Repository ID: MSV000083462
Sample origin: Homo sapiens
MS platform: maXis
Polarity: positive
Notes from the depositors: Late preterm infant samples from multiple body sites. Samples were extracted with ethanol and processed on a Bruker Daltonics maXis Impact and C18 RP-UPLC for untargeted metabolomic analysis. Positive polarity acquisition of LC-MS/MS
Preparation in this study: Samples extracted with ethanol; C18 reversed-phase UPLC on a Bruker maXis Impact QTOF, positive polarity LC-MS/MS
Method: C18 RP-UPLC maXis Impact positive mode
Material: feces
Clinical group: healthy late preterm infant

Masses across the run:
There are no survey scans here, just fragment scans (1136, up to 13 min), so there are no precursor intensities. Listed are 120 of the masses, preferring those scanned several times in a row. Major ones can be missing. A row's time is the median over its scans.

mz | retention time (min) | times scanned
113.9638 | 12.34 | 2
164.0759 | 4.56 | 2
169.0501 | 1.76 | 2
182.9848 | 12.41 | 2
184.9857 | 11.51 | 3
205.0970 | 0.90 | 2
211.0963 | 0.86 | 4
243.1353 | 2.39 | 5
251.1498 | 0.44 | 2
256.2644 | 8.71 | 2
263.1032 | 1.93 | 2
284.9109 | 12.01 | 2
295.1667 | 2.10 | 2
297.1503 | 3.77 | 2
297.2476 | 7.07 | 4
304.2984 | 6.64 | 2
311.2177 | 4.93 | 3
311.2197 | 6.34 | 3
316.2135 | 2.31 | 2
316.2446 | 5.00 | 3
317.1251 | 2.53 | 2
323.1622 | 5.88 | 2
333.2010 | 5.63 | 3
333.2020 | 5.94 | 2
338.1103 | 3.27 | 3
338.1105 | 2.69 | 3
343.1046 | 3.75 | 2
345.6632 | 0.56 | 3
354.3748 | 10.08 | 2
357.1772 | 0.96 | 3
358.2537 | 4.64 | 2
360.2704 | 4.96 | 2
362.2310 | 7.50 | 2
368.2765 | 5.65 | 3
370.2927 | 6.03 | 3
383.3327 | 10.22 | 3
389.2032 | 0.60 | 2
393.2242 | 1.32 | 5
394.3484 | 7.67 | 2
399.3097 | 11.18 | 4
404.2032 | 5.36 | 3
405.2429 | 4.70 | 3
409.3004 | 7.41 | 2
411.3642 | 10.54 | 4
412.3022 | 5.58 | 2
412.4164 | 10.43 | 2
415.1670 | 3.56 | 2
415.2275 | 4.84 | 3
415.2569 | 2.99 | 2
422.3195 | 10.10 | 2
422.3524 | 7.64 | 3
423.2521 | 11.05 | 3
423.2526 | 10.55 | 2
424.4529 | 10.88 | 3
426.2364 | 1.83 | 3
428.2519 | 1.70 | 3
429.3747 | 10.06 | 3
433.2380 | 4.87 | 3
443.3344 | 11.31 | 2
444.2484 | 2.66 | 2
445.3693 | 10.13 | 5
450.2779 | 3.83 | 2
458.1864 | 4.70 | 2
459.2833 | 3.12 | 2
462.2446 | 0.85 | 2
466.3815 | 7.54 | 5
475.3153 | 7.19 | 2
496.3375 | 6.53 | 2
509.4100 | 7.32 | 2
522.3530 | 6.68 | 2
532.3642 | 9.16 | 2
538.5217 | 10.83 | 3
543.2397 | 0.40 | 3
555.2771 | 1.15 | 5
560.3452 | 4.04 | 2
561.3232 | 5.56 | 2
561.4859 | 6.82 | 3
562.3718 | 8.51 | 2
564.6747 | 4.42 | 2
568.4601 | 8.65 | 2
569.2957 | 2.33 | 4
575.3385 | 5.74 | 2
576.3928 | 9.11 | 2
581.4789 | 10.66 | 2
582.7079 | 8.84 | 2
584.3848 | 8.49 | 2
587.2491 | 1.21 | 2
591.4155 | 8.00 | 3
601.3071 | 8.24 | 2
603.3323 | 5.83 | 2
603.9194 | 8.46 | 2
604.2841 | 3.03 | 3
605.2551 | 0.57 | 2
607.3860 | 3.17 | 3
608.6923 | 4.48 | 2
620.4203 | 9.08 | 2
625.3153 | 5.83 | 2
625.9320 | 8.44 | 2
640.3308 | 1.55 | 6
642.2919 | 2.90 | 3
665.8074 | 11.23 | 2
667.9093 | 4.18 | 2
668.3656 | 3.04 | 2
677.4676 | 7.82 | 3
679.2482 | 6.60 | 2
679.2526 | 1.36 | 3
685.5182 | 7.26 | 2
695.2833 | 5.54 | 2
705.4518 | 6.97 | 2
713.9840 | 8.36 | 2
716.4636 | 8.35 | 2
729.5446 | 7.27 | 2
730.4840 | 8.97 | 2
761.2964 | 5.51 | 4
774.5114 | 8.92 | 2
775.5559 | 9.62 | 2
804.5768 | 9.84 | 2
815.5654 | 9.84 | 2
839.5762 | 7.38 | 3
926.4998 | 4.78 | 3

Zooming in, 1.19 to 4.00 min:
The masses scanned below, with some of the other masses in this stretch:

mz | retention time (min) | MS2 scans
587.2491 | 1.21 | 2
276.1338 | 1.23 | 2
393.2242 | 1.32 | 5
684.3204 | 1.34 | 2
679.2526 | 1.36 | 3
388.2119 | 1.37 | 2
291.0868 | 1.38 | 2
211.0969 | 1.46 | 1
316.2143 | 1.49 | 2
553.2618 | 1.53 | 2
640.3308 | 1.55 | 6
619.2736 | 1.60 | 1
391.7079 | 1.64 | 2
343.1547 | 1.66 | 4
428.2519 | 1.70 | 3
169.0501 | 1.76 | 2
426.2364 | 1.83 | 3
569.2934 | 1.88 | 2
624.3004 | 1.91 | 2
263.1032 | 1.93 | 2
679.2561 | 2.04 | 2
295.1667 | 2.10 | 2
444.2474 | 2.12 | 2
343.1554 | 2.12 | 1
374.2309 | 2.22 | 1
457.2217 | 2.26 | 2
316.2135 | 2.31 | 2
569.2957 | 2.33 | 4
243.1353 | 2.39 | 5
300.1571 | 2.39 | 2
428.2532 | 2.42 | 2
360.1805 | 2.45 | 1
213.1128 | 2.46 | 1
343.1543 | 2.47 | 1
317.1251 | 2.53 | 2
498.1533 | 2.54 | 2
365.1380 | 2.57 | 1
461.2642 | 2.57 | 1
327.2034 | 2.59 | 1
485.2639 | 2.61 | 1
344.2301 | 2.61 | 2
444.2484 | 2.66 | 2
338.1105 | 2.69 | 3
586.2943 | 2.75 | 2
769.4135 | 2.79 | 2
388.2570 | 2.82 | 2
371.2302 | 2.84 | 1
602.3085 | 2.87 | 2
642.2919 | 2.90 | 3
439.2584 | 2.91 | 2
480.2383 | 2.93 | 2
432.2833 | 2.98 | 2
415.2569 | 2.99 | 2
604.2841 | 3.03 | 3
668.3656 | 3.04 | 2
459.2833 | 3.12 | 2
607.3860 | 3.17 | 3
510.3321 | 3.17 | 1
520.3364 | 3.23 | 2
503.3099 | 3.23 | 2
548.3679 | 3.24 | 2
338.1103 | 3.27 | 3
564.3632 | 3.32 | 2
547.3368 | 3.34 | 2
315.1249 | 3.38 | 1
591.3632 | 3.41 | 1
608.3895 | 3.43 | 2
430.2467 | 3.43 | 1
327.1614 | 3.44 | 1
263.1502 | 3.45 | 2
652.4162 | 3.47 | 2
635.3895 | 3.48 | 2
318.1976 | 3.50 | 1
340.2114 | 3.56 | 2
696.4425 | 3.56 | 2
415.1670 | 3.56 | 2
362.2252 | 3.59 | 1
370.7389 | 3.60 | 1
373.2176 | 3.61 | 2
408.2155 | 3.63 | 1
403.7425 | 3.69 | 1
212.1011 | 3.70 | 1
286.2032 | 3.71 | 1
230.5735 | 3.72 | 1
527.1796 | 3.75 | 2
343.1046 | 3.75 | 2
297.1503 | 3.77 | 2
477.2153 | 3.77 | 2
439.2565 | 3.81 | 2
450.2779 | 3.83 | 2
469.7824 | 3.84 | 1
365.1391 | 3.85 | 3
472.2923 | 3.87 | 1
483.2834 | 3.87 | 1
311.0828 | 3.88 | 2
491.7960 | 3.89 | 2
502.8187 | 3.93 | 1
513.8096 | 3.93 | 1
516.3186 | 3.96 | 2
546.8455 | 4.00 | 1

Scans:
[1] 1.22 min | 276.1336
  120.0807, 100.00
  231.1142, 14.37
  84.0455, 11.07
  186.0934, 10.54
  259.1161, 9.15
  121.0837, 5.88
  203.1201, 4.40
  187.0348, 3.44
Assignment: Best ion formula, uncertain: C14H18N3O3+. Estimated probability 0.90. Class: Carboxylic acids and derivatives. A better scan would help confirm this.
Peak assignments:
  m/z 231.1142 C13H15N2O2+ (loss of CH3NO)
  m/z 203.1201 C12H15N2O+ (loss of C2H3NO2)
  m/z 186.0934 C12H12NO+ (loss of C2H6N2O2)
  m/z 120.0807 C8H10N+ (loss of C6H8N2O3)
  m/z 84.0455 C4H6NO+ (loss of C10H12N2O2)

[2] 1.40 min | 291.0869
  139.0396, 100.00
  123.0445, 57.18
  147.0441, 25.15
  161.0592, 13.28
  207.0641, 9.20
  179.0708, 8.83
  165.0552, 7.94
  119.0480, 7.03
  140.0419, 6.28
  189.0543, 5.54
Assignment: [M+H]+ of C15H14O6, probably epicatechin, Oc1cc(O)c2c(c1)OC(c1ccc(O)c(O)c1)C(O)C2. Estimated probability 0.83. Class: Flavonoids.
Peak assignments:
  m/z 207.0641 C11H11O4+ (loss of C4H4O2)
  m/z 189.0543 C11H9O3+ (loss of C4H6O3)
  m/z 179.0708 C10H11O3+ (loss of C5H4O3)
  m/z 165.0552 C9H9O3+ (loss of C6H6O3)
  m/z 161.0592 C10H9O2+ (loss of C5H6O4)
  m/z 147.0441 C9H7O2+ (loss of C6H8O4)
  m/z 139.0396 C7H7O3+ (loss of C8H8O3)
  m/z 123.0445 C7H7O2+ (loss of C8H8O4)
  m/z 119.0480 C8H7O+ (loss of C7H8O5)
Structure candidates for C15H14O6 [M+H]+, most likely first:
  epicatechin, Oc1cc(O)c2c(c1)OC(c1ccc(O)c(O)c1)C(O)C2 (0.83)
  something else (0.17)

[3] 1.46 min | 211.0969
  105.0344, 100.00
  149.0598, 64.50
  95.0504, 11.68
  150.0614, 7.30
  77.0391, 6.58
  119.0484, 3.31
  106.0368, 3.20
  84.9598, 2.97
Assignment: [M+H]+ of C11H14O4, probably 2-(2-Hydroxyethoxy)ethyl benzoate, O=C(OCCOCCO)c1ccccc1. Estimated probability 0.75.
Peak assignments:
  m/z 149.0598 C9H9O2+ (*CCOC(=O)c1ccccc1)
  m/z 105.0344 C7H5O+ benzoyl
  m/z 95.0504 C6H7O+ (loss of C5H8O3)
  m/z 77.0391 C6H5+ phenyl
Structure candidates for C11H14O4 [M+H]+, most likely first:
  2-(2-Hydroxyethoxy)ethyl benzoate, O=C(OCCOCCO)c1ccccc1 (0.75)
  something else (0.25)

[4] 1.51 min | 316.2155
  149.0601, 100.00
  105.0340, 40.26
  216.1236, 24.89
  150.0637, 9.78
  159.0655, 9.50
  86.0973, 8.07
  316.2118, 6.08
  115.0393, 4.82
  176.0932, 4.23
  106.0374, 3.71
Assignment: Best ion formula, uncertain: C16H30NO5+. A better scan would help confirm this. Estimated probability 0.72.
Peak assignments:
  m/z 316.2118 C16H30NO5+ precursor
  m/z 216.1236 C10H18NO4+ (loss of C6H12O)
  m/z 176.0932 C7H14NO4+ (loss of C9H16O)
  m/z 159.0655 C7H11O4+ (loss of C9H19NO)
  m/z 149.0601 C9H9O2+
  m/z 115.0393 C5H7O3+
  m/z 105.0340 C7H5O+
  m/z 86.0973 C5H12N+
Structure candidates for C16H29NO5 [M+H]+, most likely first:
  COC(=O)CCC(=O)OCCN1C(C)(C)CC(O)CC1(C)C (0.26)
  C=C(CC(=O)OC)OOCCN1C(C)(C)CC(O)CC1(C)C (0.05)
  COC(=O)CCC(=O)OCCN1C(C)(C)CCC(O)C1(C)C (0.03)
  something else (0.66)

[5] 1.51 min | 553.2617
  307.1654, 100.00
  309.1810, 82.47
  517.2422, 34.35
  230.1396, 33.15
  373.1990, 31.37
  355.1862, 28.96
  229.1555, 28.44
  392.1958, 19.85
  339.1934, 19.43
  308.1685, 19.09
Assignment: Best ion formula, uncertain: C23H41N2O13+. Estimated probability 0.52.
Peak assignments:
  m/z 517.2422 C23H37N2O11+ (loss of 2 H2O)
  m/z 373.1990 C17H29N2O7+ (loss of C6H12O6)
  m/z 355.1862 C17H27N2O6+ (loss of C6H14O7)
  m/z 309.1810 C16H25N2O4+
  m/z 230.1396 C11H20NO4+
  m/z 229.1555 C11H21N2O3+

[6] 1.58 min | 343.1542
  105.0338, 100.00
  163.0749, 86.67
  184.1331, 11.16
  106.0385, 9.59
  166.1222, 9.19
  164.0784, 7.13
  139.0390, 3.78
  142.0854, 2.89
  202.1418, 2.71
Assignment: Tentatively Di(propylene glycol) dibenzoate, CC(COCC(C)OC(=O)c1ccccc1)OC(=O)c1ccccc1 (C20H22O5, [M+H]+). Estimated probability 0.60.
Peak assignments:
  m/z 163.0749 C10H11O2+ (loss of C10H12O3)
  m/z 105.0338 C7H5O+
Structure candidates for C20H22O5 [M+H]+, most likely first:
  Di(propylene glycol) dibenzoate, CC(COCC(C)OC(=O)c1ccccc1)OC(=O)c1ccccc1 (0.60)
  2-(2-benzoyloxypropoxy)propyl benzoate, CC(COC(=O)c1ccccc1)OCC(C)OC(=O)c1ccccc1 (0.11)
  3-(3-benzoyloxypropoxy)propyl benzoate, O=C(OCCCOCCCOC(=O)c1ccccc1)c1ccccc1 (0.10)
  2-(1-benzoyloxypropan-2-yloxy)propyl benzoate, CC(COC(=O)c1ccccc1)OC(C)COC(=O)c1ccccc1 (0.09)
  something else (0.10)

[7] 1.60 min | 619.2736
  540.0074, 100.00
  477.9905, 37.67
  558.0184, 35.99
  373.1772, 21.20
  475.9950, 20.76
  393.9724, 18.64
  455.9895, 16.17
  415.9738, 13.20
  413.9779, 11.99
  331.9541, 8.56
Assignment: Best ion formula, uncertain: C27H43N2O14+. A better scan would help confirm this. Much of the strong signal is not assigned to this ion.

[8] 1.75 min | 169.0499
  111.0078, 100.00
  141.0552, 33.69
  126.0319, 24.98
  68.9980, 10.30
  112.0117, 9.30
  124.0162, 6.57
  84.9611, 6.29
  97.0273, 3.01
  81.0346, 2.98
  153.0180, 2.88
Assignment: Tentatively 2,6-Dimethoxyquinone, COC1=CC(=O)C=C(OC)C1=O (C8H8O4, [M+H]+). Estimated probability 0.60.
Peak assignments:
  m/z 141.0552 C7H9O3+ (loss of CO)
  m/z 111.0078 C5H3O3+ (loss of C3H6O)
  m/z 68.9980 C3HO2+ (loss of C5H8O2)
Structure candidates for C8H8O4 [M+H]+, most likely first:
  2,6-Dimethoxyquinone, COC1=CC(=O)C=C(OC)C1=O (0.60)
  2,5-Dimethoxy-1,4-benzoquinone, COC1=CC(=O)C(OC)=CC1=O (0.14)
  4,5-dimethoxycyclohexa-3,5-diene-1,2-dione, COC1=CC(=O)C(=O)C=C1OC (0.05)
  3,5-dimethoxycyclohexa-3,5-diene-1,2-dione, COC1=CC(=O)C(=O)C(OC)=C1 (0.04)
  something else (0.17)

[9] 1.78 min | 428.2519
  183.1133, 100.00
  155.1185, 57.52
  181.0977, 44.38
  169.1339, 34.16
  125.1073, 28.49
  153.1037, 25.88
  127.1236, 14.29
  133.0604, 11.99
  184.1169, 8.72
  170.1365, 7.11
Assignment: Likely formula C19H33N5O6 ([M+H]+, ion C19H34N5O6+). A better scan would help confirm this. Estimated probability 0.83.
Peak assignments:
  m/z 183.1133 C9H15N2O2+
  m/z 181.0977 C9H13N2O2+
  m/z 169.1339 C9H17N2O+
  m/z 155.1185 C8H15N2O+
  m/z 153.1037 C8H13N2O+
  m/z 133.0604 C4H9N2O3+
  m/z 127.1236 C7H15N2+
  m/z 125.1073 C7H13N2+

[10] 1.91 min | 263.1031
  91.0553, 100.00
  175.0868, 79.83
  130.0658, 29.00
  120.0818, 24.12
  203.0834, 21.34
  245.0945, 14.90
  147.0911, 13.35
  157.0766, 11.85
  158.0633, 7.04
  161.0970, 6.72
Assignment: Tentatively O=C(O)CC1NC(=O)C(Cc2ccccc2)NC1=O or a related isomer (C13H14N2O4, [M+H]+). A better scan would help confirm this. Estimated probability 0.65.
Peak assignments:
  m/z 245.0945 C13H13N2O3+ (loss of H2O)
  m/z 203.0834 C11H11N2O2+ (loss of C2H4O2)
  m/z 175.0868 C10H11N2O+ (loss of C3H4O3)
  m/z 161.0970 C11H13O+ (loss of C2H2N2O3)
  m/z 157.0766 C10H9N2+ (loss of C3H6O4)
  m/z 147.0911 C9H11N2+ (loss of C4H4O4)
  m/z 130.0658 C9H8N+ (loss of C4H7NO4)
  m/z 120.0818 C8H10N+ (loss of C5H5NO4)
  m/z 91.0553 C7H7+ (loss of C6H8N2O4)

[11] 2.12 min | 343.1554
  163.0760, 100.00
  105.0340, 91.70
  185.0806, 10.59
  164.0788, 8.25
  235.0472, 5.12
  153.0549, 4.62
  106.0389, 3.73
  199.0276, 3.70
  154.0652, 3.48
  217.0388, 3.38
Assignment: Tentatively Di(propylene glycol) dibenzoate, CC(COCC(C)OC(=O)c1ccccc1)OC(=O)c1ccccc1 (C20H22O5, [M+H]+). Estimated probability 0.60.
Peak assignments:
  m/z 185.0806 C9H13O4+ (loss of C11H10O)
  m/z 163.0760 C10H11O2+ (loss of C10H12O3)
  m/z 153.0549 C8H9O3+ (loss of C12H14O2)
  m/z 105.0340 C7H5O+
Structure candidates for C20H22O5 [M+H]+, most likely first:
  Di(propylene glycol) dibenzoate, CC(COCC(C)OC(=O)c1ccccc1)OC(=O)c1ccccc1 (0.60)
  2-(2-benzoyloxypropoxy)propyl benzoate, CC(COC(=O)c1ccccc1)OCC(C)OC(=O)c1ccccc1 (0.11)
  3-(3-benzoyloxypropoxy)propyl benzoate, O=C(OCCCOCCCOC(=O)c1ccccc1)c1ccccc1 (0.10)
  2-(1-benzoyloxypropan-2-yloxy)propyl benzoate, CC(COC(=O)c1ccccc1)OC(C)COC(=O)c1ccccc1 (0.09)
  something else (0.10)

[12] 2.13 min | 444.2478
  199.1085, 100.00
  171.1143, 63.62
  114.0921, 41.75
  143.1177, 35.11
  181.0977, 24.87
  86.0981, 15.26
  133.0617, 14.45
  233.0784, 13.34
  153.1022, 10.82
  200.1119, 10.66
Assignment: Likely formula C19H33N5O7 ([M+H]+, ion C19H34N5O7+). Estimated probability 0.82.
Peak assignments:
  m/z 233.0784 C8H13N2O6+
  m/z 199.1085 C9H15N2O3+
  m/z 181.0977 C9H13N2O2+
  m/z 171.1143 C8H15N2O2+
  m/z 153.1022 C8H13N2O+
  m/z 143.1177 C7H15N2O+
  m/z 133.0617 C4H9N2O3+
  m/z 114.0921 C6H12NO+
  m/z 86.0981 C5H12N+

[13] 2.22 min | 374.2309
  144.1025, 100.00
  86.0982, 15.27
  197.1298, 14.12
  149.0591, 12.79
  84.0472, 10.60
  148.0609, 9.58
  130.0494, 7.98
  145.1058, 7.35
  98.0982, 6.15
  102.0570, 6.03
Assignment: Best ion formula, uncertain: C17H32N3O6+. Estimated probability 0.73.
Peak assignments:
  m/z 197.1298 C10H17N2O2+ (loss of C7H15NO4)
  m/z 149.0591 C9H9O2+
  m/z 148.0609 C5H10NO4+
  m/z 144.1025 C7H14NO2+
  m/z 130.0494 C5H8NO3+
  m/z 102.0570 C4H8NO2+
  m/z 98.0982 C6H12N+
  m/z 86.0982 C5H12N+

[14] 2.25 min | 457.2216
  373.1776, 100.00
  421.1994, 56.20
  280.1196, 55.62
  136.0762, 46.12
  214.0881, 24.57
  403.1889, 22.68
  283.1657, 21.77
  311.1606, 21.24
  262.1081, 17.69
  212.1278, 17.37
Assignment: Likely formula C21H32N2O9 ([M+H]+, ion C21H33N2O9+). Estimated probability 0.79. Class: Carboxylic acids and derivatives. A better scan would help confirm this.
Peak assignments:
  m/z 421.1994 C21H29N2O7+ (loss of 2 H2O)
  m/z 403.1889 C21H27N2O6+ (loss of 3 H2O)
  m/z 373.1776 C20H25N2O5+
  m/z 311.1606 C15H23N2O5+ (loss of C6H10O4)
  m/z 283.1657 C14H23N2O4+ (loss of C7H10O5)
  m/z 280.1196 C14H18NO5+ (loss of C7H15NO4)
  m/z 262.1081 C14H16NO4+ (loss of C7H17NO5)
  m/z 214.0881 C13H12NO2+
  m/z 212.1278 C11H18NO3+
  m/z 136.0762 C8H10NO+

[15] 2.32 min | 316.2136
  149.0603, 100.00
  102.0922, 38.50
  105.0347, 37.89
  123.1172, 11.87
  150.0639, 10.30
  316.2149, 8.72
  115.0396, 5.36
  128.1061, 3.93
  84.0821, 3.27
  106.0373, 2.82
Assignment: Likely formula C16H29NO5 ([M+H]+, ion C16H30NO5+). A better scan would help confirm this. Estimated probability 0.80.
Peak assignments:
  m/z 316.2149 C16H30NO5+ precursor
  m/z 149.0603 C9H9O2+
  m/z 123.1172 C9H15+ (loss of C7H15NO5)
  m/z 115.0396 C5H7O3+
  m/z 105.0347 C7H5O+
  m/z 102.0922 C5H12NO+
Structure candidates for C16H29NO5 [M+H]+, most likely first:
  COC(=O)CCC(=O)OCCN1C(C)(C)CC(O)CC1(C)C (0.09)
  CC1(C)CC(OC(=O)CCCC(=O)O)CC(C)(C)N1CCO (in silico) (0.03)
  something else (0.88)

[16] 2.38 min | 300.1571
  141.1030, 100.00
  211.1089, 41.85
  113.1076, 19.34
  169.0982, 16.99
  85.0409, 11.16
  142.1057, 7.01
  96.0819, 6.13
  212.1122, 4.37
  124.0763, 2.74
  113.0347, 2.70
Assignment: Likely formula C13H21N3O5 ([M+H]+, ion C13H22N3O5+). Estimated probability 0.73.
Peak assignments:
  m/z 211.1089 C10H15N2O3+ (loss of C3H7NO2)
  m/z 169.0982 C8H13N2O2+ (loss of C5H9NO3)
  m/z 141.1030 C7H13N2O+ (loss of C6H9NO4)
  m/z 113.1076 C6H13N2+ (loss of C7H9NO5)
  m/z 96.0819 C6H10N+
  m/z 85.0409 C3H5N2O+

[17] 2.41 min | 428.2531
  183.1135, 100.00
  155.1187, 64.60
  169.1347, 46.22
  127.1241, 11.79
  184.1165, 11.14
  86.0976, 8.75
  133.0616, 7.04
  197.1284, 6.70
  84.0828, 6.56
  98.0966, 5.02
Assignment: Likely formula C19H33N5O6 ([M+H]+, ion C19H34N5O6+). A better scan would help confirm this. Estimated probability 0.80.
Peak assignments:
  m/z 197.1284 C10H17N2O2+
  m/z 183.1135 C9H15N2O2+
  m/z 169.1347 C9H17N2O+
  m/z 155.1187 C8H15N2O+
  m/z 133.0616 C4H9N2O3+
  m/z 127.1241 C7H15N2+
  m/z 98.0966 C6H12N+
  m/z 86.0976 C5H12N+
  m/z 84.0828 C5H10N+

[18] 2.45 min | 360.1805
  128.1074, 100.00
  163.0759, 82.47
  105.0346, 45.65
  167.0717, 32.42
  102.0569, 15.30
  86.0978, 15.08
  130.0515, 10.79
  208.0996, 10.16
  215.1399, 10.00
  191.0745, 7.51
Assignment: Best ion formula, uncertain: C20H26NO5+. A better scan would help confirm this. Estimated probability 0.69.
Peak assignments:
  m/z 208.0996 C11H14NO3+ (loss of C9H12O2)
  m/z 167.0717 C9H11O3+ (loss of C11H15NO2)
  m/z 163.0759 C10H11O2+ (loss of C10H15NO3)
  m/z 130.0515 C5H8NO3+
  m/z 128.1074 C7H14NO+
  m/z 105.0346 C7H5O+
  m/z 102.0569 C4H8NO2+
  m/z 86.0978 C5H12N+
Structure candidates for C20H22O5 [M+NH4]+, most likely first:
  Di(propylene glycol) dibenzoate, CC(COCC(C)OC(=O)c1ccccc1)OC(=O)c1ccccc1 (0.08)
  2-(2-benzoyloxypropoxy)propyl benzoate, CC(COC(=O)c1ccccc1)OCC(C)OC(=O)c1ccccc1 (0.03)
  something else (0.89)

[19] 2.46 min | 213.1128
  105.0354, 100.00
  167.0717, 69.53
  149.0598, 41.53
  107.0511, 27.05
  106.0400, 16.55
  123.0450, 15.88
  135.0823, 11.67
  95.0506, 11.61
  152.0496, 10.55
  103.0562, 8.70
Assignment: Likely formula C11H16O4 ([M+H]+, ion C11H17O4+). Estimated probability 0.85.
Peak assignments:
  m/z 167.0717 C9H11O3+ (loss of C2H6O)
  m/z 149.0598 C9H9O2+
  m/z 135.0823 C9H11O+ (loss of C2H6O3)
  m/z 123.0450 C7H7O2+ (loss of C4H10O2)
  m/z 107.0511 C7H7O+ (loss of C4H10O3)
  m/z 105.0354 C7H5O+
  m/z 103.0562 C8H7+
  m/z 95.0506 C6H7O+ (loss of C5H10O3)
Structure candidates for C11H16O4 [M+H]+, most likely first:
  4-(3-hydroxypropyl)-2,6-dimethoxyphenol, COc1cc(CCCO)cc(OC)c1O (0.11)
  2-[2-hydroxyethoxy(phenyl)methoxy]ethanol, OCCOC(OCCO)c1ccccc1 (0.04)
  something else (0.85)

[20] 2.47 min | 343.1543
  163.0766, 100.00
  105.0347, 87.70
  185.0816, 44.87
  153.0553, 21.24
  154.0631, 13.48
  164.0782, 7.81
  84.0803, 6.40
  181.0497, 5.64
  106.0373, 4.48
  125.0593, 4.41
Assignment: Likely Di(propylene glycol) dibenzoate, CC(COCC(C)OC(=O)c1ccccc1)OC(=O)c1ccccc1 or a close isomer (C20H22O5, [M+H]+). Estimated probability 0.74.
Peak assignments:
  m/z 185.0816 C9H13O4+ (loss of C11H10O)
  m/z 181.0497 C9H9O4+ (loss of C11H14O)
  m/z 163.0766 C10H11O2+ (loss of C10H12O3)
  m/z 153.0553 C8H9O3+ (loss of C12H14O2)
  m/z 125.0593 C7H9O2+
  m/z 105.0347 C7H5O+
Structure candidates for C20H22O5 [M+H]+, most likely first:
  Di(propylene glycol) dibenzoate, CC(COCC(C)OC(=O)c1ccccc1)OC(=O)c1ccccc1 (0.41)
  2-(2-benzoyloxypropoxy)propyl benzoate, CC(COC(=O)c1ccccc1)OCC(C)OC(=O)c1ccccc1 (0.19)
  3-(3-benzoyloxypropoxy)propyl benzoate, O=C(OCCCOCCCOC(=O)c1ccccc1)c1ccccc1 (0.09)
  2-(1-benzoyloxypropan-2-yloxy)propyl benzoate, CC(COC(=O)c1ccccc1)OC(C)COC(=O)c1ccccc1 (0.07)
  something else (0.24)

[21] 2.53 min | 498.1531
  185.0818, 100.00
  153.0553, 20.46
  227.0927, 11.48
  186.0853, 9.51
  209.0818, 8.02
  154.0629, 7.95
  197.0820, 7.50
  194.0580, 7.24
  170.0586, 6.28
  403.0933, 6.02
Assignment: Best ion formula, uncertain: C19H29N3NaO9S+. Another ion of the same compound would help confirm this. Estimated probability 0.84.
Peak assignments:
  m/z 209.0818 C11H13O4+
  m/z 197.0820 C10H13O4+
  m/z 185.0818 C9H13O4+
  m/z 153.0553 C8H9O3+

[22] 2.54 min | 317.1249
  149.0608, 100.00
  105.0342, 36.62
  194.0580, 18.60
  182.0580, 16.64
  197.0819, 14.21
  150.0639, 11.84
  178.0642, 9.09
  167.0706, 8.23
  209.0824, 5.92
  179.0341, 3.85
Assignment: Likely formula C14H20O8 ([M+H]+, ion C14H21O8+). A better scan would help confirm this. Estimated probability 0.74.
Peak assignments:
  m/z 209.0824 C11H13O4+ (loss of C3H8O4)
  m/z 197.0819 C10H13O4+ (loss of C4H8O4)
  m/z 167.0706 C9H11O3+ (loss of C5H10O5)
  m/z 149.0608 C9H9O2+ (loss of C5H12O6)
  m/z 105.0342 C7H5O+

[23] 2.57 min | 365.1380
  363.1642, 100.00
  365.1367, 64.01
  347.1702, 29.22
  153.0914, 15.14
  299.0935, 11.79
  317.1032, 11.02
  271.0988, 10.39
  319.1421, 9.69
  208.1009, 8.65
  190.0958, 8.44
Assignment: Composition C20H22NaO5+; not identified further. Another ion of the same compound would help confirm this.

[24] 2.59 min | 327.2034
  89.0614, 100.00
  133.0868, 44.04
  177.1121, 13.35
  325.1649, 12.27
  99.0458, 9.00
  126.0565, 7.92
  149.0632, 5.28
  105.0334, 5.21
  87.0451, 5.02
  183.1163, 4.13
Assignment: Best ion formula, uncertain: C14H31O8+. A better scan would help confirm this. Estimated probability 0.51.
Peak assignments:
  m/z 177.1121 C8H17O4+ (loss of C6H14O4)
  m/z 133.0868 C6H13O3+ (loss of C8H18O5)
  m/z 105.0334 C7H5O+
  m/z 99.0458 C5H7O2+
  m/z 89.0614 C4H9O2+
  m/z 87.0451 C4H7O2+
Structure candidates for C14H30O8 [M+H]+, most likely first:
  heptaethylene glycol, OCCOCCOCCOCCOCCOCCOCCO (0.43)
  something else (0.57)

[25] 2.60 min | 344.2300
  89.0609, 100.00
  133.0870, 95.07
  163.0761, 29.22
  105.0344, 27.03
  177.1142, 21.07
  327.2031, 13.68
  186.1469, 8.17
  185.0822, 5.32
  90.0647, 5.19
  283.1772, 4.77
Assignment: [M+NH4]+ of C14H30O8, probably heptaethylene glycol, OCCOCCOCCOCCOCCOCCOCCO. A better scan would help confirm this. Estimated probability 0.71.
Peak assignments:
  m/z 327.2031 C14H31O8+ (loss of NH3)
  m/z 283.1772 C12H27O7+ (*OCCOCCOCCOCCOCCOCCO)
  m/z 185.0822 C9H13O4+
  m/z 177.1142 C8H17O4+ (*CCOCCOCCOCCO)
  m/z 163.0761 C10H11O2+
  m/z 133.0870 C6H13O3+ (*CCOCCOCCO)
  m/z 105.0344 C7H5O+
  m/z 89.0609 C4H9O2+ (*CCOCCO)
Structure candidates for C14H30O8 [M+NH4]+, most likely first:
  heptaethylene glycol, OCCOCCOCCOCCOCCOCCOCCO (0.71)
  something else (0.29)

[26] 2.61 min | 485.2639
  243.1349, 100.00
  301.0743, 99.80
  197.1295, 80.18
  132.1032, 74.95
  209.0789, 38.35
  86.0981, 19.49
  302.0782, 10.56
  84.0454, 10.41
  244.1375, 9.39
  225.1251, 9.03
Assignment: Best ion formula, uncertain: C22H37N4O8+. A better scan would help confirm this. Estimated probability 0.88.
Peak assignments:
  m/z 243.1349 C11H19N2O4+
  m/z 225.1251 C11H17N2O3+
  m/z 197.1295 C10H17N2O2+
  m/z 132.1032 C6H14NO2+
  m/z 86.0981 C5H12N+
  m/z 84.0454 C4H6NO+

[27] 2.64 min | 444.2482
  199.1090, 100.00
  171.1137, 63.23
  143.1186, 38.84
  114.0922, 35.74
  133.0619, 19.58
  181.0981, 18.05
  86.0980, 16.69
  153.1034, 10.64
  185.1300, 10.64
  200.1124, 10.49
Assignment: Likely formula C19H33N5O7 ([M+H]+, ion C19H34N5O7+). A better scan would help confirm this. Estimated probability 0.72.
Peak assignments:
  m/z 199.1090 C9H15N2O3+
  m/z 185.1300 C9H17N2O2+
  m/z 181.0981 C9H13N2O2+
  m/z 171.1137 C8H15N2O2+
  m/z 153.1034 C8H13N2O+
  m/z 143.1186 C7H15N2O+
  m/z 133.0619 C4H9N2O3+
  m/z 114.0922 C6H12NO+
  m/z 86.0980 C5H12N+

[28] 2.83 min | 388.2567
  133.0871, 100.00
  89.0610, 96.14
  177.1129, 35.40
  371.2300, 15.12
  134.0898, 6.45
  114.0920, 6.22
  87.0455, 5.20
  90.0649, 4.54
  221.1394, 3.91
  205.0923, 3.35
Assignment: [M+NH4]+ of C16H34O9, probably Octaethylene glycol, OCCOCCOCCOCCOCCOCCOCCOCCO. Estimated probability 0.88. Class: Organooxygen compounds.
Peak assignments:
  m/z 371.2300 C16H35O9+ (loss of NH3)
  m/z 177.1129 C8H17O4+ (*CCOCCOCCOCCO)
  m/z 133.0871 C6H13O3+ (*CCOCCOCCO)
  m/z 89.0610 C4H9O2+ (*CCOCCO)
  m/z 87.0455 C4H7O2+
Structure candidates for C16H34O9 [M+NH4]+, most likely first:
  Octaethylene glycol, OCCOCCOCCOCCOCCOCCOCCOCCO (0.88)
  something else (0.12)

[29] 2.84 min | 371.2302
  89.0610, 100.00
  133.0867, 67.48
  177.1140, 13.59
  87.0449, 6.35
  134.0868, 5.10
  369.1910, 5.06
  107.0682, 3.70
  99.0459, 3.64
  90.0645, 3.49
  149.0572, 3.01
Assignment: Elutes with scan 28, and the two masses fit one molecule, C16H34O9, as [M+NH4]+ there and [M+H]+ here. Octaethylene glycol, OCCOCCOCCOCCOCCOCCOCCOCCO; C16H34O9, [M+H]+. No standard was run. Estimated probability 0.91.
Peak assignments:
  m/z 177.1140 C8H17O4+ (*CCOCCOCCOCCO)
  m/z 133.0867 C6H13O3+ (*CCOCCOCCO)
  m/z 89.0610 C4H9O2+ (*CCOCCO)
  m/z 87.0449 C4H7O2+
Structure candidates for C16H34O9 [M+H]+, most likely first:
  Octaethylene glycol, OCCOCCOCCOCCOCCOCCOCCOCCO (0.91)
  something else (0.09)

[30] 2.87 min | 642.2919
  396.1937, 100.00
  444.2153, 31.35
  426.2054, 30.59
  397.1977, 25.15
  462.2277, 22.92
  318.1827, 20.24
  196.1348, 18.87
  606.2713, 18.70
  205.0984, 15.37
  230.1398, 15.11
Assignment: Best ion formula, uncertain: C29H44N3O13+. Estimated probability 0.53.
Peak assignments:
  m/z 606.2713 C29H40N3O11+ (loss of 2 H2O)
  m/z 318.1827 C17H24N3O3+
  m/z 230.1398 C11H20NO4+
  m/z 205.0984 C11H13N2O2+
  m/z 196.1348 C11H18NO2+

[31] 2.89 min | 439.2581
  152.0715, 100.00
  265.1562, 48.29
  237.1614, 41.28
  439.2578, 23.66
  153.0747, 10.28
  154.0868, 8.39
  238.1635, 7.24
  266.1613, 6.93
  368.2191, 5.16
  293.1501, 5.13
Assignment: Best ion formula, uncertain: C21H35N4O6+. Another ion of the same compound would help confirm this. Estimated probability 0.54.
Peak assignments:
  m/z 439.2578 C21H35N4O6+ precursor
  m/z 368.2191 C18H30N3O5+ (loss of C3H5NO)
  m/z 293.1501 C15H21N2O4+ (loss of C6H14N2O2)
  m/z 265.1562 C14H21N2O3+ (loss of C7H14N2O3)
  m/z 237.1614 C13H21N2O2+
  m/z 154.0868 C8H12NO2+
  m/z 152.0715 C8H10NO2+

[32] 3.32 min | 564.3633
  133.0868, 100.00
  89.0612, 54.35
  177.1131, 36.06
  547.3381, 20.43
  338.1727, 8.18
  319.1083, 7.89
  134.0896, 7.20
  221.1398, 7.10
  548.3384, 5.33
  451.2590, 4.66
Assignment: Tentatively dodecaethylene glycol, OCCOCCOCCOCCOCCOCCOCCOCCOCCOCCOCCOCCO (C24H50O13, [M+NH4]+). A better scan would help confirm this. Estimated probability 0.54.
Peak assignments:
  m/z 547.3381 C24H51O13+ (loss of NH3)
  m/z 451.2590 C21H39O10+
  m/z 221.1398 C10H21O5+
  m/z 177.1131 C8H17O4+
  m/z 133.0868 C6H13O3+
  m/z 89.0612 C4H9O2+
Structure candidates for C24H50O13 [M+NH4]+, most likely first:
  dodecaethylene glycol, OCCOCCOCCOCCOCCOCCOCCOCCOCCOCCOCCOCCO (0.54)
  something else (0.46)

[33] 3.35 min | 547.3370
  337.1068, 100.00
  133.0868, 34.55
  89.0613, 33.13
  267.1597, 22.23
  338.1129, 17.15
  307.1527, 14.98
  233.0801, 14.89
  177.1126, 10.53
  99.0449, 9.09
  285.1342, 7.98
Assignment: Elutes with scan 32, and the two masses fit one molecule, C24H50O13, as [M+NH4]+ there and [M+H]+ here. That would make the ion C24H51O13+.

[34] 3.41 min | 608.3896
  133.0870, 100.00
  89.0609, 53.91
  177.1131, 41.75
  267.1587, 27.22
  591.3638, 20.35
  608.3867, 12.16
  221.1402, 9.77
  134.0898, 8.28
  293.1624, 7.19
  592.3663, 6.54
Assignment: [M+NH4]+ of C26H54O14, probably HO-PEG13-OH, OCCOCCOCCOCCOCCOCCOCCOCCOCCOCCOCCOCCOCCO. Estimated probability 0.71. Class: Organooxygen compounds.
Peak assignments:
  m/z 608.3867 C26H58NO14+ precursor
  m/z 591.3638 C26H55O14+ (loss of NH3)
  m/z 293.1624 C13H25O7+
  m/z 267.1587 C15H23O4+
  m/z 221.1402 C10H21O5+ (*CCOCCOCCOCCOCCO)
  m/z 177.1131 C8H17O4+ (*CCOCCOCCOCCO)
  m/z 133.0870 C6H13O3+ (*CCOCCOCCO)
  m/z 89.0609 C4H9O2+ (*CCOCCO)
Structure candidates for C26H54O14 [M+NH4]+, most likely first:
  HO-PEG13-OH, OCCOCCOCCOCCOCCOCCOCCOCCOCCOCCOCCOCCOCCO (0.71)
  something else (0.29)

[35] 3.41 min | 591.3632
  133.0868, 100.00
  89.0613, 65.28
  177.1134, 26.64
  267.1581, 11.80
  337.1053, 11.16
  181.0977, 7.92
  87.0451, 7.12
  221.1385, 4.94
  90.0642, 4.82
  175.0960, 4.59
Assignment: Appears at about the same time as scan 34, and together they fit one molecule, C26H54O14, as [M+NH4]+ there and [M+H]+ here. [M+H]+ of C26H54O14, probably HO-PEG13-OH, OCCOCCOCCOCCOCCOCCOCCOCCOCCOCCOCCOCCOCCO. A better scan would help confirm this. Estimated probability 0.73.
Peak assignments:
  m/z 267.1581 C15H23O4+
  m/z 221.1385 C10H21O5+ (*CCOCCOCCOCCOCCO)
  m/z 177.1134 C8H17O4+ (*CCOCCOCCOCCO)
  m/z 175.0960 C8H15O4+
  m/z 133.0868 C6H13O3+ (*CCOCCOCCO)
  m/z 89.0613 C4H9O2+ (*CCOCCO)
  m/z 87.0451 C4H7O2+
Structure candidates for C26H54O14 [M+H]+, most likely first:
  HO-PEG13-OH, OCCOCCOCCOCCOCCOCCOCCOCCOCCOCCOCCOCCOCCO (0.73)
  something else (0.27)

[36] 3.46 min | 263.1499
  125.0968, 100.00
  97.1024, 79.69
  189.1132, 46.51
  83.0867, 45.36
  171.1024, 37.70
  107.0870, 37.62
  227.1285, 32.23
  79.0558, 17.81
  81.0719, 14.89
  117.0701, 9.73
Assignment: Probably MG 9:1;O2, C12H22O6, as [M+H]+. A better scan would help confirm this. Estimated probability 0.72.
Peak assignments:
  m/z 227.1285 C12H19O4+ (loss of 2 H2O)
  m/z 189.1132 C9H17O4+ (loss of C3H6O2)
  m/z 171.1024 C9H15O3+ (loss of C3H8O3)
  m/z 125.0968 C8H13O+ (loss of C4H10O5)
  m/z 117.0701 C9H9+
  m/z 107.0870 C8H11+
  m/z 97.1024 C7H13+ (loss of C5H10O6)
  m/z 83.0867 C6H11+ (loss of C6H12O6)
  m/z 81.0719 C6H9+ (loss of C6H14O6)
  m/z 79.0558 C6H7+

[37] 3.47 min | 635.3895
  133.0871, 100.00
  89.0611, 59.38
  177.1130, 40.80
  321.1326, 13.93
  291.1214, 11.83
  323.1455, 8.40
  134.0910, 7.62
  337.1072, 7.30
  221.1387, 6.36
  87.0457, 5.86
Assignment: [M+H]+ of C28H58O15, probably HO-PEG14-OH, OCCOCCOCCOCCOCCOCCOCCOCCOCCOCCOCCOCCOCCOCCO. Estimated probability 0.79.
Peak assignments:
  m/z 321.1326 C17H21O6+
  m/z 291.1214 C16H19O5+
  m/z 221.1387 C10H21O5+ (*CCOCCOCCOCCOCCO)
  m/z 177.1130 C8H17O4+ (*CCOCCOCCOCCO)
  m/z 133.0871 C6H13O3+ (*CCOCCOCCO)
  m/z 89.0611 C4H9O2+ (*CCOCCO)
  m/z 87.0457 C4H7O2+
Structure candidates for C28H58O15 [M+H]+, most likely first:
  HO-PEG14-OH, OCCOCCOCCOCCOCCOCCOCCOCCOCCOCCOCCOCCOCCOCCO (0.79)
  something else (0.21)

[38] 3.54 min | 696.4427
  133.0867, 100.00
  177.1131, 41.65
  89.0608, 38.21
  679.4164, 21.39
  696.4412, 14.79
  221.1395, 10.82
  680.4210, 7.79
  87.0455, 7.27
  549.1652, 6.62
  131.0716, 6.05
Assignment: Tentatively HO-PEG15-OH, OCCOCCOCCOCCOCCOCCOCCOCCOCCOCCOCCOCCOCCOCCOCCO (C30H62O16, [M+NH4]+). A better scan would help confirm this. Estimated probability 0.56.
Peak assignments:
  m/z 696.4412 C30H66NO16+ precursor
  m/z 679.4164 C30H63O16+ (loss of NH3)
  m/z 221.1395 C10H21O5+
  m/z 177.1131 C8H17O4+
  m/z 133.0867 C6H13O3+
  m/z 131.0716 C6H11O3+
  m/z 89.0608 C4H9O2+
  m/z 87.0455 C4H7O2+
Structure candidates for C30H62O16 [M+NH4]+, most likely first:
  HO-PEG15-OH, OCCOCCOCCOCCOCCOCCOCCOCCOCCOCCOCCOCCOCCOCCOCCO (0.56)
  something else (0.44)

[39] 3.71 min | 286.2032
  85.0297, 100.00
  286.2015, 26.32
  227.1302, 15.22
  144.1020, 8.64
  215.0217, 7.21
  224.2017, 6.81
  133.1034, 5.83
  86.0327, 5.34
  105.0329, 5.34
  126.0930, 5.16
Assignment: Best ion formula, uncertain: C15H28NO4+. A better scan would help confirm this. Estimated probability 0.75.
Peak assignments:
  m/z 286.2015 C15H28NO4+ precursor
  m/z 227.1302 C12H19O4+ (loss of C3H9N)
  m/z 224.2017 C14H26NO+ (loss of CH2O3)
  m/z 144.1020 C7H14NO2+ (loss of C8H14O2)
  m/z 126.0930 C7H12NO+ (loss of C8H16O3)
  m/z 105.0329 C7H5O+
  m/z 85.0297 C4H5O2+

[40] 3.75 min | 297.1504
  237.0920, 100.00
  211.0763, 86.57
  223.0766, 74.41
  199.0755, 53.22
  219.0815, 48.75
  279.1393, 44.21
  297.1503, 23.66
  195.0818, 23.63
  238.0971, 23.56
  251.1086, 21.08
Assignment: Reads as metal adduct ion. Estimated probability 0.77.

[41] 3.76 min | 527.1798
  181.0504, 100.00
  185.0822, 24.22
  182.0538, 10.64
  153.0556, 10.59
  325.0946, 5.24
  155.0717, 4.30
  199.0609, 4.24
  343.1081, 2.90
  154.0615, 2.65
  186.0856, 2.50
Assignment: Tentatively COc1cc(C(=O)OCC2OC(Oc3cc(OC)c(OC)c(OC)c3)C(O)C(O)C2O)cc(OC)c1O or a related isomer (C24H30O13, [M+H]+). Estimated probability 0.53. Class: Tannins.
Peak assignments:
  m/z 325.0946 C15H17O8+
  m/z 199.0609 C9H11O5+
  m/z 185.0822 C9H13O4+
  m/z 181.0504 C9H9O4+
  m/z 155.0717 C8H11O3+
  m/z 153.0556 C8H9O3+
Structure candidates for C24H30O13 [M+H]+, most likely first:
  COc1cc(C(=O)OCC2OC(Oc3cc(OC)c(OC)c(OC)c3)C(O)C(O)C2O)cc(OC)c1O (0.12)
  COc1cc(OC)c(OC2OC(COC(=O)c3cc(OC)c(O)c(OC)c3)C(O)C(O)C2O)c(OC)c1 (in silico) (0.04)
  something else (0.84)

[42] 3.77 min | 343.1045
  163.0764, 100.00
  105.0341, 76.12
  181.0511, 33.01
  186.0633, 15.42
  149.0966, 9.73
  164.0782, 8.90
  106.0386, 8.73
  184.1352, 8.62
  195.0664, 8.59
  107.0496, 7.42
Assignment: Tentatively COc1cc(C(=O)OCC2OC(O)C(O)C(O)C2O)cc(OC)c1O or a related isomer (C15H20O10, [M+H-H2O]+). A better scan would help confirm this. Estimated probability 0.50.
Peak assignments:
  m/z 195.0664 C10H11O4+ (loss of C5H8O5)
  m/z 181.0511 C9H9O4+ (loss of C6H10O5)
  m/z 163.0764 C10H11O2+ (loss of C5H8O7)
  m/z 149.0966 C10H13O+ (loss of C5H6O8)
  m/z 107.0496 C7H7O+
  m/z 105.0341 C7H5O+
Structure candidates for C15H20O10 [M+H-H2O]+, most likely first:
  COc1cc(C(=O)OCC2OC(O)C(O)C(O)C2O)cc(OC)c1O (0.24)
  Benzoic acid + 1O, 2MeO, O-Hex, COc1cc(C(=O)OC2OC(CO)C(O)C(O)C2O)cc(OC)c1O (0.07)
  COc1cc(C(=O)OC2C(O)OC(CO)C(O)C2O)cc(OC)c1O (0.04)
  COc1cc(C(=O)OC2C(O)C(O)OC(CO)C2O)cc(OC)c1O (in silico) (0.03)
  something else (0.62)

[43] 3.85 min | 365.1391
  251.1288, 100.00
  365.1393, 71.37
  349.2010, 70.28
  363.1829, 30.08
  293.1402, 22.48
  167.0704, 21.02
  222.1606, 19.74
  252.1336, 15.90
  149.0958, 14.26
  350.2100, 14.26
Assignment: Likely formula C20H22O5 ([M+Na]+, ion C20H22NaO5+). Another ion of the same compound would help confirm this. Estimated probability 0.81.
Peak assignments:
  m/z 365.1393 C20H22NaO5+ precursor
  m/z 293.1402 C16H21O5+ (loss of C4HNa)
  m/z 167.0704 C9H11O3+ (loss of C11H11NaO2)

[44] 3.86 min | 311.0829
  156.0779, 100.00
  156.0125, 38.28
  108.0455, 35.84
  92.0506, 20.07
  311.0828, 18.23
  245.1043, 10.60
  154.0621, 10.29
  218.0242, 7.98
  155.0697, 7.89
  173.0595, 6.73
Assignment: [M+H]+ of C12H14N4O4S, probably Sulfadimethoxine, COc1cc(NS(=O)(=O)c2ccc(N)cc2)nc(OC)n1. Estimated probability 0.79.
Peak assignments:
  m/z 311.0828 C12H15N4O4S+ precursor
  m/z 245.1043 C12H13N4O2+ (loss of H2O2S)
  m/z 218.0242 C6H8N3O4S+ (*S(=O)(=O)Nc1cc(OC)nc(OC)n1)
  m/z 156.0779 C6H10N3O2+ (*Nc1cc(OC)nc(OC)n1)
  m/z 156.0125 C6H6NO2S+ (*S(=O)(=O)c1ccc(N)cc1)
  m/z 155.0697 C8H11O3+ (loss of C4H4N4OS)
  m/z 154.0621 C6H8N3O2+ (*Nc1cc(OC)nc(OC)n1)
  m/z 108.0455 C6H6NO+
  m/z 92.0506 C6H6N+ (*c1ccc(N)cc1)
Structure candidates for C12H14N4O4S [M+H]+, most likely first:
  Sulfadimethoxine, COc1cc(NS(=O)(=O)c2ccc(N)cc2)nc(OC)n1 (0.79)
  sulphamoprine, COc1cc(OC)nc(NS(=O)(=O)c2ccc(N)cc2)n1 (0.09)
  Sulfadoxine, COc1ncnc(NS(=O)(=O)c2ccc(N)cc2)c1OC (0.05)
  something else (0.07)

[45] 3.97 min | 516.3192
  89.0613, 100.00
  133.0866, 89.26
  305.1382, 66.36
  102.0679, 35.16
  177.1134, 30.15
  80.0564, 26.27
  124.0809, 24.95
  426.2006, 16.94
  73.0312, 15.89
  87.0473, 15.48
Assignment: Best ion formula, uncertain: C26H46NO9+. A better scan would help confirm this. Estimated probability 0.72.
Peak assignments:
  m/z 177.1134 C8H17O4+
  m/z 133.0866 C6H13O3+
  m/z 89.0613 C4H9O2+

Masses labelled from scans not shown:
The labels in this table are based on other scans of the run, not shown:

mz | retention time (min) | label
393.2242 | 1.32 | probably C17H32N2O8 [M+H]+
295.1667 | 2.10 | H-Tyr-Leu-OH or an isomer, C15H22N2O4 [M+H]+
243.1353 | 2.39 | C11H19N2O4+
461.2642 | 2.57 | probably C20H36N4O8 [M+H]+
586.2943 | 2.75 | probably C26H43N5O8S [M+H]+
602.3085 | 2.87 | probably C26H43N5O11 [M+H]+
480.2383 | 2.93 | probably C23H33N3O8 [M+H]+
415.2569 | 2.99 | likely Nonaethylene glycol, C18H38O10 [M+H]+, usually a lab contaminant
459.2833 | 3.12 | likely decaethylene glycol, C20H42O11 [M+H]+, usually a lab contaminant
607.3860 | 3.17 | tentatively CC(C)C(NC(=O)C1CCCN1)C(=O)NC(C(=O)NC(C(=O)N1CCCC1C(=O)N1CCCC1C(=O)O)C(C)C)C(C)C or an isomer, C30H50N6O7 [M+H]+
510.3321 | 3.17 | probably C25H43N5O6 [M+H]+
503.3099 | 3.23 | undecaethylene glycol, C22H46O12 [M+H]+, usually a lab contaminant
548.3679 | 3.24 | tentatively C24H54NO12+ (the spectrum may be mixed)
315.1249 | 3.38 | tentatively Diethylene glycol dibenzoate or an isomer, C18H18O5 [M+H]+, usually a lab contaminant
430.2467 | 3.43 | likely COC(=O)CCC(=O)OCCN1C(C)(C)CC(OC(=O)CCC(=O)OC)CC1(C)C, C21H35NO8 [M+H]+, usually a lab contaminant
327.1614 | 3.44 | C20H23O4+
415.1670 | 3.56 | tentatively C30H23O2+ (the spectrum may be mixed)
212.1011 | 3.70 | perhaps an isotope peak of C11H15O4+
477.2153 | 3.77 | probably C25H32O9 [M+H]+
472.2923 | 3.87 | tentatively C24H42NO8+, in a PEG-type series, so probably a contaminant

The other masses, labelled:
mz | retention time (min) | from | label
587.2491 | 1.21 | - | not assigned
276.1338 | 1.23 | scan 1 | tentatively C14H18N3O3+
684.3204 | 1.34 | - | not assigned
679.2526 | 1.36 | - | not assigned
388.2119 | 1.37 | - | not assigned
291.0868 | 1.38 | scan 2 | likely epicatechin, C15H14O6 [M+H]+
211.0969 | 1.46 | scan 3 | likely 2-(2-Hydroxyethoxy)ethyl benzoate, C11H14O4 [M+H]+, usually a lab contaminant
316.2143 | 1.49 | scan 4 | tentatively C16H30NO5+
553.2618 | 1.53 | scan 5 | tentatively C23H41N2O13+
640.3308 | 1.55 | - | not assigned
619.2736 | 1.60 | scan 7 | tentatively C27H43N2O14+ (the spectrum may be mixed)
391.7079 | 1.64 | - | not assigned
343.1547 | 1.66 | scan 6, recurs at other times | tentatively Di(propylene glycol) dibenzoate, C20H22O5 [M+H]+, usually a lab contaminant (perhaps background, or a peak's tail)
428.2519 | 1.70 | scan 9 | probably C19H33N5O6 [M+H]+
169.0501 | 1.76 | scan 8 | tentatively 2,6-Dimethoxyquinone, C8H8O4 [M+H]+
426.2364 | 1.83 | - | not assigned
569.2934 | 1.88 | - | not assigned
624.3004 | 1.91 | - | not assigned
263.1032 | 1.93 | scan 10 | tentatively O=C(O)CC1NC(=O)C(Cc2ccccc2)NC1=O or an isomer, C13H14N2O4 [M+H]+
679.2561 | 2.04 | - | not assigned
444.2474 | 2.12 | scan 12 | probably C19H33N5O7 [M+H]+
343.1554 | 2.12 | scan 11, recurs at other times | tentatively Di(propylene glycol) dibenzoate, C20H22O5 [M+H]+, usually a lab contaminant (perhaps background, or a peak's tail)
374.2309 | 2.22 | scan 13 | tentatively C17H32N3O6+
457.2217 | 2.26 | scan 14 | probably C21H32N2O9 [M+H]+
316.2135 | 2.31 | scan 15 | probably C16H29NO5 [M+H]+
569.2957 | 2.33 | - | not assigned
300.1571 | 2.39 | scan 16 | probably C13H21N3O5 [M+H]+
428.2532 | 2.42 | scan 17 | probably C19H33N5O6 [M+H]+
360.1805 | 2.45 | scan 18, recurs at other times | tentatively C20H26NO5+ (perhaps background, or a peak's tail)
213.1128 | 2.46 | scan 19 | probably C11H16O4 [M+H]+
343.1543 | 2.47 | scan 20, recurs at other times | likely Di(propylene glycol) dibenzoate or an isomer, C20H22O5 [M+H]+, usually a lab contaminant (perhaps background, or a peak's tail)
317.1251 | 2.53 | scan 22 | probably C14H20O8 [M+H]+
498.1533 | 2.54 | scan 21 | tentatively C19H29N3NaO9S+
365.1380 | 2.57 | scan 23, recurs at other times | probably C20H22NaO5+ (perhaps background, or a peak's tail)
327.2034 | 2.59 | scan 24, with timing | probably [M+H]+ of the molecule that gives 344.2301 (likely heptaethylene glycol), usually a lab contaminant
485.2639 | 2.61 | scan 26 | tentatively C22H37N4O8+
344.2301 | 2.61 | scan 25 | likely heptaethylene glycol, C14H30O8 [M+NH4]+, usually a lab contaminant
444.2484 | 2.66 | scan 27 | probably C19H33N5O7 [M+H]+
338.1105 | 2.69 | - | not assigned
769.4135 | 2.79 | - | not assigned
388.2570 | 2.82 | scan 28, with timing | probably [M+NH4]+ of the molecule that gives 371.2302 (Octaethylene glycol), usually a lab contaminant
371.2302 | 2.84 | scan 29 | Octaethylene glycol, C16H34O9 [M+H]+, usually a lab contaminant
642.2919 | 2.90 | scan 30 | tentatively C29H44N3O13+
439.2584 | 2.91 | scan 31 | tentatively C21H35N4O6+
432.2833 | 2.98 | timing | probably [M+NH4]+ of the molecule that gives 415.2569 (likely Nonaethylene glycol), usually a lab contaminant
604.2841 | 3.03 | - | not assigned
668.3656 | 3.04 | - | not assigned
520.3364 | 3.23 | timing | probably [M+NH4]+ of the molecule that gives 503.3099 (undecaethylene glycol), usually a lab contaminant
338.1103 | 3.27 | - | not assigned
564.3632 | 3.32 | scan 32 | tentatively dodecaethylene glycol, C24H50O13 [M+NH4]+, usually a lab contaminant
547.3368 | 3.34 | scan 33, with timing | probably [M+H]+ of the molecule that gives 564.3632 (tentatively dodecaethylene glycol), usually a lab contaminant
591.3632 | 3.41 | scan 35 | likely HO-PEG13-OH, C26H54O14 [M+H]+, usually a lab contaminant
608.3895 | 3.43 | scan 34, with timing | probably [M+NH4]+ of the molecule that gives 591.3632 (likely HO-PEG13-OH), usually a lab contaminant
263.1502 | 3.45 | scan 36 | likely MG 9:1;O2, C12H22O6 [M+H]+
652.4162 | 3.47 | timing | probably [M+NH4]+ of the molecule that gives 635.3895 (likely HO-PEG14-OH), usually a lab contaminant
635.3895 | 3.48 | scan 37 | likely HO-PEG14-OH, C28H58O15 [M+H]+, usually a lab contaminant
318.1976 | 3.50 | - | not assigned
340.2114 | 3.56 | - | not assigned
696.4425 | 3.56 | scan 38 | tentatively HO-PEG15-OH, C30H62O16 [M+NH4]+, usually a lab contaminant
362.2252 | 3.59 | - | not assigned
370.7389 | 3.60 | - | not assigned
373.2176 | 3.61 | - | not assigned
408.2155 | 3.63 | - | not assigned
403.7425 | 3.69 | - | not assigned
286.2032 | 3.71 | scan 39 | tentatively C15H28NO4+
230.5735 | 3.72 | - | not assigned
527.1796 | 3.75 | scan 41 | tentatively COc1cc(C(=O)OCC2OC(Oc3cc(OC)c(OC)c(OC)c3)C(O)C(O)C2O)cc(OC)c1O or an isomer, C24H30O13 [M+H]+
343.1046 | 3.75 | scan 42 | tentatively COc1cc(C(=O)OCC2OC(O)C(O)C(O)C2O)cc(OC)c1O or an isomer, C15H20O10 [M+H-H2O]+
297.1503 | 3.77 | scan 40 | probably a metal adduct ion
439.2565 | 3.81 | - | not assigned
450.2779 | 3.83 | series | probably an ethoxylated polymer, one of a series with steps of C2H4O
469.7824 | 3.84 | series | probably an ethoxylated polymer, one of a series with steps of C2H4O
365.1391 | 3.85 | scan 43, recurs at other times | probably C20H22O5 [M+Na]+ (perhaps background, or a peak's tail)
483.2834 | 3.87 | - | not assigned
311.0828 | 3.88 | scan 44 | likely Sulfadimethoxine, C12H14N4O4S [M+H]+, often an added standard
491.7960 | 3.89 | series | probably an ethoxylated polymer, one of a series with steps of C2H4O
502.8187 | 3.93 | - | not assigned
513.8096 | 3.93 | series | probably an ethoxylated polymer, one of a series with steps of C2H4O
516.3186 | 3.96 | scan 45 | tentatively C26H46NO9+, in a PEG-type series, so probably a contaminant
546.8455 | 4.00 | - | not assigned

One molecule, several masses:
- At 2.61 min, 2 masses probably come from one molecule, likely heptaethylene glycol (C14H30O8), usually a lab contaminant: 344.2301 [M+NH4]+ and 327.2034 [M+H]+.
- At 2.84 min, 2 masses probably come from one molecule, Octaethylene glycol (C16H34O9), usually a lab contaminant: 371.2302 [M+H]+ and 388.2570 [M+NH4]+.
- At 2.99 min, 2 masses probably come from one molecule, likely Nonaethylene glycol (C18H38O10), usually a lab contaminant: 415.2569 [M+H]+ and 432.2833 [M+NH4]+.
- At 3.23 min, 2 masses probably come from one molecule, undecaethylene glycol (C22H46O12), usually a lab contaminant: 503.3099 [M+H]+ and 520.3364 [M+NH4]+.
- At 3.32 min, 2 masses probably come from one molecule, tentatively dodecaethylene glycol (C24H50O13), usually a lab contaminant: 564.3632 [M+NH4]+ and 547.3368 [M+H]+.
- At 3.41 min, 2 masses probably come from one molecule, likely HO-PEG13-OH (C26H54O14), usually a lab contaminant: 591.3632 [M+H]+ and 608.3895 [M+NH4]+.
- At 3.48 min, 2 masses probably come from one molecule, likely HO-PEG14-OH (C28H58O15), usually a lab contaminant: 635.3895 [M+H]+ and 652.4162 [M+NH4]+.